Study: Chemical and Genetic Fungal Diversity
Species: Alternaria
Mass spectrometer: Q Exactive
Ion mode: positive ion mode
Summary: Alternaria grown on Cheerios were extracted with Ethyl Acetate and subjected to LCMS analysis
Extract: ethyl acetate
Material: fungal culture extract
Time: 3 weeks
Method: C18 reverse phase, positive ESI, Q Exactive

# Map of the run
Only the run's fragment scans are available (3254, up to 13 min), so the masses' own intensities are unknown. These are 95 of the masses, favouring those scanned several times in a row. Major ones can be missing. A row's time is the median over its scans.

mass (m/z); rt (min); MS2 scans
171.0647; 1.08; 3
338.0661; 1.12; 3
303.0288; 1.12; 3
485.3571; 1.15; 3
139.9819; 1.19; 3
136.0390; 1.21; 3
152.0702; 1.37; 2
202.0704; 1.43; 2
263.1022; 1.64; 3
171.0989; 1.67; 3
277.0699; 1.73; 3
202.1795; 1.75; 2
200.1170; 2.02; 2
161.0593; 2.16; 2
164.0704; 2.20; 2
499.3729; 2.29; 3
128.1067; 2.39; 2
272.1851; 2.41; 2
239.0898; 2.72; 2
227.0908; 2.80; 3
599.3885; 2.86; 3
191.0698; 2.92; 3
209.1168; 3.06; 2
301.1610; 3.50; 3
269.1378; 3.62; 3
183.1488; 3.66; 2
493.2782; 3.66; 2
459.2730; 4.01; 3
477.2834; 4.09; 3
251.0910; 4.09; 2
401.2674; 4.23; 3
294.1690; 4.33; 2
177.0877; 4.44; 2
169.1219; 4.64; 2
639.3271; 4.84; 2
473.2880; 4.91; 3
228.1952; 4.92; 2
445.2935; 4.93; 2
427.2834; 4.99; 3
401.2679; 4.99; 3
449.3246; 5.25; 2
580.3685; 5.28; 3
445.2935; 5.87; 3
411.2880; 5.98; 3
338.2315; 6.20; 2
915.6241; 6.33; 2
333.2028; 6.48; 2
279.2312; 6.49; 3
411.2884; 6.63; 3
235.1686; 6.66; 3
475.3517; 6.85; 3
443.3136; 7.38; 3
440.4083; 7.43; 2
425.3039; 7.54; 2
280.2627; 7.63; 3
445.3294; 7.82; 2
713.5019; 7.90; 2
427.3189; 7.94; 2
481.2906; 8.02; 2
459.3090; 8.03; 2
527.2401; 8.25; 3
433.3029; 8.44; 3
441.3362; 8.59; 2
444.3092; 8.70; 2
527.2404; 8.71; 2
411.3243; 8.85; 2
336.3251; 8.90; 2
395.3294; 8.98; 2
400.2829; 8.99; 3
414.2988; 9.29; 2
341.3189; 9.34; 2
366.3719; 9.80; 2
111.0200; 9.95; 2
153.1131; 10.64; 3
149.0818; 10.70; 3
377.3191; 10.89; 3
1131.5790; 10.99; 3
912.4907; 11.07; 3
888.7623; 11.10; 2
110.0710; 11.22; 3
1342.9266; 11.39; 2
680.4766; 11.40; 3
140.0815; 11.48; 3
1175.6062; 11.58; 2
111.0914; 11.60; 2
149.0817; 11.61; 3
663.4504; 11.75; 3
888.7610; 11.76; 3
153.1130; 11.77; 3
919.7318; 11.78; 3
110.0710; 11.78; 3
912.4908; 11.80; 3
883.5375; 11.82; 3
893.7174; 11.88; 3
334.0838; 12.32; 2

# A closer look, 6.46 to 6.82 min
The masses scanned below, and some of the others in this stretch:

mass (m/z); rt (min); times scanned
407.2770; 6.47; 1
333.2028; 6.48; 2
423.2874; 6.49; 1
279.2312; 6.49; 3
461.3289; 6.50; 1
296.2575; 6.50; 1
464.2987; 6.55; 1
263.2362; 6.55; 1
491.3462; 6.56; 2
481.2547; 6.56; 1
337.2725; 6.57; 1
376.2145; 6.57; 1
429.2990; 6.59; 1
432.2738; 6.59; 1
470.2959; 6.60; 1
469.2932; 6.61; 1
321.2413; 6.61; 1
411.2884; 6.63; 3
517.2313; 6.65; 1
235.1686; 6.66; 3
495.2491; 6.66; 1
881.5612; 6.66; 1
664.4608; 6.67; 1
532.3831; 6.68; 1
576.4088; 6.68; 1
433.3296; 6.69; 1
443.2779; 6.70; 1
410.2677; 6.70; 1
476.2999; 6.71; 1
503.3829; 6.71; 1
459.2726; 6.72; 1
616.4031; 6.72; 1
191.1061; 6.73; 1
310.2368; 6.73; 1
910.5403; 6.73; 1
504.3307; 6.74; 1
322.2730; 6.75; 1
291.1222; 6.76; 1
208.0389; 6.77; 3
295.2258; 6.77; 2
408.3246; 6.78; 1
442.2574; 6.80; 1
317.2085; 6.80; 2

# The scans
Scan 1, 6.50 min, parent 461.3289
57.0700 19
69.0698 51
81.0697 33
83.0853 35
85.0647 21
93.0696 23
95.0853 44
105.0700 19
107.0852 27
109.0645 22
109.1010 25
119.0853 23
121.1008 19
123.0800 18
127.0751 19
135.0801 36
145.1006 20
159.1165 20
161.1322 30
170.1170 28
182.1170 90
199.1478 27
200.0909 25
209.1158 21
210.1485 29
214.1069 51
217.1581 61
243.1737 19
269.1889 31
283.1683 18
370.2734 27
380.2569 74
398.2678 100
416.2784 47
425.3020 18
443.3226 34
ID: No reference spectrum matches. No confident formula. Small ions: 170.1170 C9H16NO2+, 161.1322 C12H17+, 159.1165 C12H15+, 145.1006 C11H13+, 135.0801 C9H11O+, 127.0751 C7H11O2+, 123.0800 C8H11O+, 121.1008 C9H13+, 119.0853 C9H11+, 109.1010 C8H13+, 109.0645 C7H9O+, 107.0852 C8H11+, 105.0700 C8H9+, 95.0853 C7H11+, 93.0696 C7H9+, 85.0647 C5H9O+, 83.0853 C6H11+, 81.0697 C6H9+, 69.0698 C5H9+, 57.0700 C4H9+.

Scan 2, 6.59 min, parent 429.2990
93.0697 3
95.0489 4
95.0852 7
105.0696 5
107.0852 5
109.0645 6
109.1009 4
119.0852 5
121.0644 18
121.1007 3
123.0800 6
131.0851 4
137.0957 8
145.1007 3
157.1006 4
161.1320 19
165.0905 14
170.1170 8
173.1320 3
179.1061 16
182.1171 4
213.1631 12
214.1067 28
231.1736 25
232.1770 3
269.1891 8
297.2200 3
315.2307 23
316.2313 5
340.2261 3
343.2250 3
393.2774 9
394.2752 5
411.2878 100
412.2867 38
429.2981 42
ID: C27H41O4+; most likely C27H40O4 as [M+H]+. No structure assigned. (p = 0.78).
Assigned peaks:
95.0852 C7H11+
105.0696 C8H9+
107.0852 C8H11+
109.0645 C7H9O+
119.0852 C9H11+
121.0644 C8H9O+
123.0800 C8H11O+
137.0957 C9H13O+
161.1320 C12H17+
165.0905 C10H13O2+
179.1061 C11H15O2+
213.1631 C16H21+
231.1736 C16H23O+ loss of C11H18O3
269.1891 C19H25O+ loss of C8H16O3
315.2307 C21H31O2+ loss of C6H10O2
393.2774 C27H37O2+ loss of 2 H2O
411.2878 C27H39O3+ loss of H2O
429.2981 precursor

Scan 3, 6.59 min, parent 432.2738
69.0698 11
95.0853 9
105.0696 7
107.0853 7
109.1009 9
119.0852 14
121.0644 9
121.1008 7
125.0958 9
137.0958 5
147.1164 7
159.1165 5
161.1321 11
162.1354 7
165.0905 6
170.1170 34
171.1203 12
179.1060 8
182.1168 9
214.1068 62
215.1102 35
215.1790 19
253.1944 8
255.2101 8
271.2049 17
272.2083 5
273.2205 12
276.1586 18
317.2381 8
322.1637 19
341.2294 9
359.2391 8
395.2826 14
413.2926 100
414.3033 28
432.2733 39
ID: Best ion formula, uncertain: C25H38NO5+. This scan alone may not settle the call. (p = 0.76).
Assigned peaks:
69.0698 C5H9+
95.0853 C7H11+
105.0696 C8H9+
107.0853 C8H11+
109.1009 C8H13+
119.0852 C9H11+
121.0644 C8H9O+
121.1008 C9H13+
125.0958 C8H13O+
137.0958 C9H13O+
147.1164 C11H15+
159.1165 C12H15+
161.1321 C12H17+
165.0905 C10H13O2+
170.1170 C9H16NO2+
179.1060 C11H15O2+
182.1168 C10H16NO2+
214.1068 C10H16NO4+
215.1790 C16H23+
253.1944 C19H25+ loss of C6H13NO5
255.2101 C19H27+ loss of C6H11NO5
271.2049 C19H27O+ loss of C6H11NO4
273.2205 C19H29O+ loss of C6H9NO4
276.1586 C16H22NO3+ loss of C9H16O2
322.1637 C17H24NO5+ loss of C8H14
432.2733 precursor

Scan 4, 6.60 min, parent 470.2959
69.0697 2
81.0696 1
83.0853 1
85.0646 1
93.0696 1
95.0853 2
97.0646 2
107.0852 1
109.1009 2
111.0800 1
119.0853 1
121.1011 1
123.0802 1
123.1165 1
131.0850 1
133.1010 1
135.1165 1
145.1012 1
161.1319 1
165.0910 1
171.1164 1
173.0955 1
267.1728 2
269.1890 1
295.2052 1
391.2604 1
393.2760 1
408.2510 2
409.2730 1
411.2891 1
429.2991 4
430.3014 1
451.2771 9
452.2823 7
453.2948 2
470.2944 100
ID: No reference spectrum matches. No confident formula. Small ions: 171.1164 C13H15+, 165.0910 C10H13O2+, 161.1319 C12H17+, 145.1012 C11H13+, 135.1165 C10H15+, 133.1010 C10H13+, 131.0850 C10H11+, 123.1165 C9H15+, 123.0802 C8H11O+, 121.1011 C9H13+, 119.0853 C9H11+, 111.0800 C7H11O+, 109.1009 C8H13+, 107.0852 C8H11+, 97.0646 C6H9O+, 95.0853 C7H11+, 93.0696 C7H9+, 85.0646 C5H9O+, 83.0853 C6H11+, 81.0696 C6H9+, 69.0697 C5H9+.

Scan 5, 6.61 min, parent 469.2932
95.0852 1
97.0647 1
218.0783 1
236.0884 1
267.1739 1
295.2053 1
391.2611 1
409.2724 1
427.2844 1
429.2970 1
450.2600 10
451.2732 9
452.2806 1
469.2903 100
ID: Best ion formula, uncertain: C27H42NaO5+. Another ion of the same compound would help confirm this.

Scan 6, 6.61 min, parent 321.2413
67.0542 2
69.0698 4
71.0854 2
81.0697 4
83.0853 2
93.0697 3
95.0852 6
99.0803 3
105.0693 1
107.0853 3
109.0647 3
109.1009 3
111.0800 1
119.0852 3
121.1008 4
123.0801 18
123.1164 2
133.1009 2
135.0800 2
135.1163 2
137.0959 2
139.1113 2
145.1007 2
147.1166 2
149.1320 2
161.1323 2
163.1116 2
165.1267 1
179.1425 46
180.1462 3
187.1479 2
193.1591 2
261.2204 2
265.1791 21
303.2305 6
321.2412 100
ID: A weak lead: FA 20:4;O, C20H32O3, [M+H]+. (p = 0.53).
Assigned peaks:
67.0542 C5H7+
69.0698 C5H9+
71.0854 C5H11+
81.0697 C6H9+
83.0853 C6H11+
93.0697 C7H9+
95.0852 C7H11+
99.0803 C6H11O+
107.0853 C8H11+
109.0647 C7H9O+
109.1009 C8H13+
119.0852 C9H11+
121.1008 C9H13+
123.0801 C8H11O+ loss of C12H22O2
133.1009 C10H13+ loss of C10H20O3
137.0959 C9H13O+ loss of C11H20O2
139.1113 C9H15O+ loss of C11H18O2
145.1007 C11H13+ loss of C9H20O3
147.1166 C11H15+ loss of C9H18O3
149.1320 C11H17+ loss of C9H16O3
161.1323 C12H17+ loss of C8H16O3
163.1116 C11H15O+ loss of C9H18O2
179.1425 C12H19O+ loss of C8H14O2
265.1791 C16H25O3+ loss of C4H8
303.2305 C20H31O2+ loss of H2O
321.2412 precursor

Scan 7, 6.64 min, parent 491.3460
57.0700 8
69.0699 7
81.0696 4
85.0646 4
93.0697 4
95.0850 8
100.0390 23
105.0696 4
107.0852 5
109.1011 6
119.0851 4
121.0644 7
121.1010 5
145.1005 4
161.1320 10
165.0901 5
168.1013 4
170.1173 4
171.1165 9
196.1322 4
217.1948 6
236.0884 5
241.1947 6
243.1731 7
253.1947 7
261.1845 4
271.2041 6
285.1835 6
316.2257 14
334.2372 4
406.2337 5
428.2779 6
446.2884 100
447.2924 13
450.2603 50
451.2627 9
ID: Best ion formula, uncertain: C28H47N2O5+. (p = 0.56).
Assigned peaks:
57.0700 C4H9+
69.0699 C5H9+
81.0696 C6H9+
85.0646 C5H9O+
93.0697 C7H9+
95.0850 C7H11+
100.0390 C4H6NO2+
105.0696 C8H9+
107.0852 C8H11+
109.1011 C8H13+
119.0851 C9H11+
121.0644 C8H9O+
121.1010 C9H13+
145.1005 C11H13+
161.1320 C12H17+
165.0901 C10H13O2+
168.1013 C9H14NO2+
170.1173 C9H16NO2+
171.1165 C13H15+
196.1322 C11H18NO2+
217.1948 C16H25+
241.1947 C18H25+
243.1731 C17H23O+
253.1947 C19H25+
271.2041 C19H27O+
285.1835 C19H25O2+
316.2257 C20H30NO2+ loss of C8H17NO3
334.2372 C20H32NO3+ loss of C8H15NO2
428.2779 C26H38NO4+
446.2884 C26H40NO5+ loss of C2H7N

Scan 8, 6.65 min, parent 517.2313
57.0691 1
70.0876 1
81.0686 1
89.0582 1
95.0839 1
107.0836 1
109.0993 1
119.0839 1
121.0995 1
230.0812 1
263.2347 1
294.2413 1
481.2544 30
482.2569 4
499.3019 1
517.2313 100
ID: C27H39ClNaO6+; most likely C27H39ClO6 as [M+Na]+. No structure assigned. This scan alone may not settle the call. (p = 0.81).
Assigned peaks:
481.2544 C27H38NaO6+ loss of HCl
517.2313 precursor

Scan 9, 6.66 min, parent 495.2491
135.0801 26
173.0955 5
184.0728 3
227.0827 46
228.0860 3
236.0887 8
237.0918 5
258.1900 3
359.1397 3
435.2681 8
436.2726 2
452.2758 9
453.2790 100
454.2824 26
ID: Elutes with scan 8, and together they fit one molecule, C27H39ClO6, as [M+Na]+ there and [M+H]+ here. So this ion is probably C27H40ClO6+.

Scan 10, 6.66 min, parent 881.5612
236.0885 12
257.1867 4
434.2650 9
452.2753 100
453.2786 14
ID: Tentatively Antibiotic PF 1052, CCC(C)C1C(=O)C(=C(O)C2C3C(C)CC(C)CC3C=CC2C2(C)OC2C)C(=O)N1C or a related isomer (C26H39NO4, [2M+Na]+). Another ion of the same compound would help confirm this. (p = 0.61).
Assigned peaks:
236.0885 C10H15NNaO4+
257.1867 C16H26NaO+
434.2650 C26H37NNaO3+
452.2753 C26H39NNaO4+

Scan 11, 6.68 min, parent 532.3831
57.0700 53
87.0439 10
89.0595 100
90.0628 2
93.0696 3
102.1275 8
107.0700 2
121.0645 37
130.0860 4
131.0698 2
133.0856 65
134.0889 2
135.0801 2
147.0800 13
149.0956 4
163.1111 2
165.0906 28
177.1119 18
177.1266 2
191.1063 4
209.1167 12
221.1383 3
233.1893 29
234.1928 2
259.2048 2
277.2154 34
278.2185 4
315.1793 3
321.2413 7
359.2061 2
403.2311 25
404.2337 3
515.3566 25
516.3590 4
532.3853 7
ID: Likely CC(C)(C)CC(C)(C)c1ccc(OCCOCCOCCOCCOCCOCCOCCO)cc1 (C28H50O8, [M+NH4]+). (p = 0.76). Likely class: Benzene and substituted derivatives.
Assigned peaks:
57.0700 C4H9+ (piece *C(C)(C)C)
87.0439 C4H7O2+
121.0645 C8H9O+
147.0800 C10H11O+
165.0906 C10H13O2+
209.1167 C12H17O3+
233.1893 C16H25O+ (piece *CCOc1ccc(C(C)(C)CC(C)(C)C)cc1)
277.2154 C18H29O2+ (piece *CCOCCOc1ccc(C(C)(C)CC(C)(C)C)cc1)
403.2311 C20H35O8+ (piece *c1ccc(OCCOCCOCCOCCOCCOCCOCCO)cc1)
515.3566 C28H51O8+ loss of NH3
532.3853 precursor
Candidates for C28H50O8 [M+NH4]+, with the chance of each:
CC(C)(C)CC(C)(C)c1ccc(OCCOCCOCCOCCOCCOCCOCCO)cc1: 0.76
not listed: 0.24

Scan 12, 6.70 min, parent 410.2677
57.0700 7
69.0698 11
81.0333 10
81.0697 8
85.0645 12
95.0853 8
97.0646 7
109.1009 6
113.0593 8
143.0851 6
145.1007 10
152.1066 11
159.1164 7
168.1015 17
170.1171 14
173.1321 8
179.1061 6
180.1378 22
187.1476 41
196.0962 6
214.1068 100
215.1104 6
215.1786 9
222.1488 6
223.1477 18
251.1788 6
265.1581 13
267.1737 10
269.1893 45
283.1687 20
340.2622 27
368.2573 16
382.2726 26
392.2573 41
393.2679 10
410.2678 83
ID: Best ion formula, uncertain: C26H36NO3+. Possibly formed in the source. (p = 0.69).
Assigned peaks:
57.0700 C4H9+
69.0698 C5H9+
81.0333 C5H5O+
81.0697 C6H9+
85.0645 C5H9O+
95.0853 C7H11+
97.0646 C6H9O+
109.1009 C8H13+
113.0593 C6H9O2+
143.0851 C11H11+
145.1007 C11H13+
152.1066 C9H14NO+
159.1164 C12H15+
168.1015 C9H14NO2+
170.1171 C9H16NO2+
173.1321 C13H17+
179.1061 C11H15O2+
180.1378 C11H18NO+
187.1476 C14H19+
196.0962 C10H14NO3+
215.1786 C16H23+ loss of C10H13NO3
222.1488 C13H20NO2+ loss of C13H16O
223.1477 C17H19+ loss of C9H17NO3
251.1788 C19H23+ loss of C7H13NO3
265.1581 C19H21O+ loss of C7H15NO2
267.1737 C19H23O+ loss of C7H13NO2
269.1893 C19H25O+ loss of C7H11NO2
283.1687 C19H23O2+ loss of C7H13NO
340.2622 C23H34NO+ loss of C3H2O2
368.2573 C24H34NO2+ loss of C2H2O
382.2726 C25H36NO2+ loss of CO
392.2573 C26H34NO2+ loss of H2O
410.2678 precursor

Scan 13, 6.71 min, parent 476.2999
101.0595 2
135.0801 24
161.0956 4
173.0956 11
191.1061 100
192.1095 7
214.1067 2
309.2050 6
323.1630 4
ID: Likely CCCCOCCOCC(O)COc1ccc(C(C)(C)c2ccc(OCC3CO3)cc2)cc1 (C27H38O6, [M+NH4]+). (p = 0.78). Likely class: Benzene and substituted derivatives.
Assigned peaks:
135.0801 C9H11O+
173.0956 C12H13O+
191.1061 C12H15O2+ (piece *C(C)(C)c1ccc(OCC2CO2)cc1)
309.2050 C18H29O4+ (piece *C(C)(C)c1ccc(OCC(O)COCCOCCCC)cc1)
Candidates for C27H38O6 [M+NH4]+, with the chance of each:
CCCCOCCOCC(O)COc1ccc(C(C)(C)c2ccc(OCC3CO3)cc2)cc1: 0.78
not listed: 0.22

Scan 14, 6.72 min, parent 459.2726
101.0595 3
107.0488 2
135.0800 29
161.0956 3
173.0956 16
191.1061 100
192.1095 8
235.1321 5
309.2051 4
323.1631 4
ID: Appears at about the same time as scan 13, and together they fit one molecule, C27H38O6, as [M+NH4]+ there and [M+H]+ here. Likely CCCCOCCOCC(O)COc1ccc(C(C)(C)c2ccc(OCC3CO3)cc2)cc1 (C27H38O6, [M+H]+). (p = 0.71). Likely class: Benzene and substituted derivatives.
Assigned peaks:
135.0800 C9H11O+
173.0956 C12H13O+
191.1061 C12H15O2+ (piece *C(C)(C)c1ccc(OCC2CO2)cc1)
235.1321 C14H19O3+
309.2051 C18H29O4+ (piece *C(C)(C)c1ccc(OCC(O)COCCOCCCC)cc1)
Candidates for C27H38O6 [M+H]+, with the chance of each:
CCCCOCCOCC(O)COc1ccc(C(C)(C)c2ccc(OCC3CO3)cc2)cc1: 0.71
not listed: 0.29

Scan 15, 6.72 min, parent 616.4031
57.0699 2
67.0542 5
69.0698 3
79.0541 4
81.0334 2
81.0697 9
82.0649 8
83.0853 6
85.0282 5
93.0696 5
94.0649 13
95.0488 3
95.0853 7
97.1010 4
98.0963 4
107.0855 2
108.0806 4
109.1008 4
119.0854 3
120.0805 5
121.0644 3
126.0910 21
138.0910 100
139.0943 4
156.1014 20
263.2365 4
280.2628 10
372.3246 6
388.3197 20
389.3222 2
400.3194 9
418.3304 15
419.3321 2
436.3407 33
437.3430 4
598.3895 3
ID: C32H58NO10+; most likely C32H57NO10 as [M+H]+. No structure assigned. (p = 0.89).
Assigned peaks:
67.0542 C5H7+
81.0697 C6H9+
82.0649 C5H8N+
83.0853 C6H11+
85.0282 C4H5O2+
93.0696 C7H9+
94.0649 C6H8N+
95.0853 C7H11+
120.0805 C8H10N+
126.0910 C7H12NO+
138.0910 C8H12NO+
156.1014 C8H14NO2+
280.2628 C18H34NO+
372.3246 C25H42NO+
388.3197 C25H42NO2+
418.3304 C26H44NO3+ loss of C6H14O7
436.3407 C26H46NO4+ loss of C6H12O6

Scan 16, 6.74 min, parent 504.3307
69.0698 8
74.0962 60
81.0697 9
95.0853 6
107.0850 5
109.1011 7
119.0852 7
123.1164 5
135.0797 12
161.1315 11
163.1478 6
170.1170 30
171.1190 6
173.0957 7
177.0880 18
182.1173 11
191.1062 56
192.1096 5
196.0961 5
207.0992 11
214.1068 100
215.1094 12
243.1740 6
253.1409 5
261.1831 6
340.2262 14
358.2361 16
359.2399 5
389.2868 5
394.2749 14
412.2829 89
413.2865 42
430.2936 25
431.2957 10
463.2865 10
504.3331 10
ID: C29H46NO6+; most likely C29H45NO6 as [M+H]+. No structure assigned. (p = 0.85).
Assigned peaks:
69.0698 C5H9+
74.0962 C4H12N+
81.0697 C6H9+
95.0853 C7H11+
107.0850 C8H11+
109.1011 C8H13+
119.0852 C9H11+
123.1164 C9H15+
135.0797 C9H11O+
161.1315 C12H17+
163.1478 C12H19+
170.1170 C9H16NO2+
173.0957 C12H13O+
182.1173 C10H16NO2+
191.1062 C12H15O2+
196.0961 C10H14NO3+
214.1068 C10H16NO4+
243.1740 C17H23O+
261.1831 C17H25O2+
340.2262 C22H30NO2+ loss of C7H16O4
358.2361 C22H32NO3+ loss of C7H14O3
412.2829 C26H38NO3+ loss of C3H8O3
430.2936 C26H40NO4+ loss of C3H6O2
504.3331 precursor

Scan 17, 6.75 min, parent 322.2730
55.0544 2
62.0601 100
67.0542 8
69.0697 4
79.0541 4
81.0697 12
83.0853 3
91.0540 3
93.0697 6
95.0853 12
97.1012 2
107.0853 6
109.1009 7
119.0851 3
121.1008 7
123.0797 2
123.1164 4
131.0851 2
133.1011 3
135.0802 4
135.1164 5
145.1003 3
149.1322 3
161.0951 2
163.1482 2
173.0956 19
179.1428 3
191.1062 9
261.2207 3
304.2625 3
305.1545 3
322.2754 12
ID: A weak lead: NAE 18:3, C20H35NO2, [M+H]+. (p = 0.96).
Assigned peaks:
62.0601 C2H8NO+
67.0542 C5H7+
81.0697 C6H9+
93.0697 C7H9+
95.0853 C7H11+
107.0853 C8H11+
109.1009 C8H13+
121.1008 C9H13+
135.1164 C10H15+ loss of C10H21NO2
173.0956 C12H13O+
322.2754 precursor

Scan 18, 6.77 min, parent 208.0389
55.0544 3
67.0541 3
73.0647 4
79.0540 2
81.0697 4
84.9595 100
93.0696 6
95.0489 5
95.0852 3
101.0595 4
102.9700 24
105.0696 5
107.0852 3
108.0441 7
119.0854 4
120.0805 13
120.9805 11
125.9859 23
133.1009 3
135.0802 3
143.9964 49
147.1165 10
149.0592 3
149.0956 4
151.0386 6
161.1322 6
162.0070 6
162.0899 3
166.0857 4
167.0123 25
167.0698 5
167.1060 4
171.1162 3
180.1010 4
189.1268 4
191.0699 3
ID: Reads as calcium adduct ion (CaC7H10N3O2+). This scan alone may not settle the call. (p = 0.79)

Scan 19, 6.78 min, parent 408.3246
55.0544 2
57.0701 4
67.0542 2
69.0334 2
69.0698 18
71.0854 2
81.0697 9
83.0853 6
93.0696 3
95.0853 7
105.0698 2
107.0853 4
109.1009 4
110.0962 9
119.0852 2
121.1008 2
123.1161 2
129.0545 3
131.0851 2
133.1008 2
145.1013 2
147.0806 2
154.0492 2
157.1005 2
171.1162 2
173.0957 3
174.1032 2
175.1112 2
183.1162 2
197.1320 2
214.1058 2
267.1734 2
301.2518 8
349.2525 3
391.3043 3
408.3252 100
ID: Best ion formula, uncertain: C28H42NO+. (p = 0.59).
Assigned peaks:
55.0544 C4H7+
57.0701 C4H9+
67.0542 C5H7+
69.0334 C4H5O+
69.0698 C5H9+
71.0854 C5H11+
81.0697 C6H9+
83.0853 C6H11+
93.0696 C7H9+
95.0853 C7H11+
105.0698 C8H9+
107.0853 C8H11+
109.1009 C8H13+
110.0962 C7H12N+
119.0852 C9H11+
121.1008 C9H13+
123.1161 C9H15+
131.0851 C10H11+
133.1008 C10H13+
145.1013 C11H13+
147.0806 C10H11O+
157.1005 C12H13+
171.1162 C13H15+
173.0957 C12H13O+
174.1032 C12H14O+•
175.1112 C12H15O+
183.1162 C14H15+
197.1320 C15H17+
267.1734 C19H23O+ loss of C9H19N
301.2518 C21H33O+ loss of C7H9N
349.2525 C25H33O+ loss of C3H9N
408.3252 precursor

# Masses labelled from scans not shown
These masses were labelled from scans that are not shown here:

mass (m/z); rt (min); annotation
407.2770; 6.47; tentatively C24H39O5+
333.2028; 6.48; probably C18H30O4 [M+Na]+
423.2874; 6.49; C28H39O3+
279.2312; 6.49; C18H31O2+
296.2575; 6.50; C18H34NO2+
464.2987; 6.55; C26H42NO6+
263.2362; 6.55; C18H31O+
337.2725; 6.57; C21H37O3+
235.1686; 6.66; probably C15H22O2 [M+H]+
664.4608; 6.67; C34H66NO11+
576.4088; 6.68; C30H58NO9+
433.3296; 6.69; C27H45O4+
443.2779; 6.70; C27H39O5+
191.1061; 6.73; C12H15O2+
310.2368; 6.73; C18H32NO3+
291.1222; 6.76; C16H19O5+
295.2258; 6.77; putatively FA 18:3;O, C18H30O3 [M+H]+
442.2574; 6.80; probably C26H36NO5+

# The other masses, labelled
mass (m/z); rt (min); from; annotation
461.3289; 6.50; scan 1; unassigned
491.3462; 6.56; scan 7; tentatively C28H47N2O5+
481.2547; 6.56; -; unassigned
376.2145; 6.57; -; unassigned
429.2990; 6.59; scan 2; probably C27H40O4 [M+H]+
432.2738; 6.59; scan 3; tentatively C25H38NO5+
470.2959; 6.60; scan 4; unassigned
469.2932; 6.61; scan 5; tentatively C27H42NaO5+
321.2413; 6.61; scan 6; tentatively FA 20:4;O, C20H32O3 [M+H]+
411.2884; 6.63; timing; probably [M+H-H2O]+ of the molecule that gives 429.2990 (C27H40O4)
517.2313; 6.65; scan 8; probably C27H39ClO6 [M+Na]+
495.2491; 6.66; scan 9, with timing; probably [M+H]+ of the molecule that gives 517.2313 (C27H39ClO6)
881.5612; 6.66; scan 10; tentatively Antibiotic PF 1052 or an isomer, C26H39NO4 [2M+Na]+
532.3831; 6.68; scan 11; likely CC(C)(C)CC(C)(C)c1ccc(OCCOCCOCCOCCOCCOCCOCCO)cc1, C28H50O8 [M+NH4]+, usually a lab contaminant
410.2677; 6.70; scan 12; tentatively C26H36NO3+
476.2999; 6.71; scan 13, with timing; probably [M+NH4]+ of the molecule that gives 459.2726 (C27H38O6), usually a lab contaminant
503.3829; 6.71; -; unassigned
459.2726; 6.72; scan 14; likely CCCCOCCOCC(O)COc1ccc(C(C)(C)c2ccc(OCC3CO3)cc2)cc1, C27H38O6 [M+H]+, usually a lab contaminant
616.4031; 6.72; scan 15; probably C32H57NO10 [M+H]+
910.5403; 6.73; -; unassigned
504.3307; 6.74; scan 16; probably C29H45NO6 [M+H]+
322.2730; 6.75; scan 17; tentatively NAE 18:3, C20H35NO2 [M+H]+
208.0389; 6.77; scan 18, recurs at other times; probably a calcium adduct ion (perhaps background, or a peak's tail)
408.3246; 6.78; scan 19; tentatively C28H42NO+
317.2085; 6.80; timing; probably [M+Na]+ of the molecule that gives 295.2258 (putatively FA 18:3;O)

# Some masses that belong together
- At 6.59 min, 2 masses probably come from one molecule, C27H40O4: 429.2990 [M+H]+ and 411.2884 [M+H-H2O]+.
- At 6.65 min, 2 masses probably come from one molecule, C27H39ClO6: 517.2313 [M+Na]+ and 495.2491 [M+H]+.
- At 6.72 min, 2 masses probably come from one molecule, likely CCCCOCCOCC(O)COc1ccc(C(C)(C)c2ccc(OCC3CO3)cc2)cc1 (C27H38O6), usually a lab contaminant: 459.2726 [M+H]+ and 476.2999 [M+NH4]+.
- At 6.77 min, 2 masses probably come from one molecule, putatively FA 18:3;O (C18H30O3): 295.2258 [M+H]+ and 317.2085 [M+Na]+.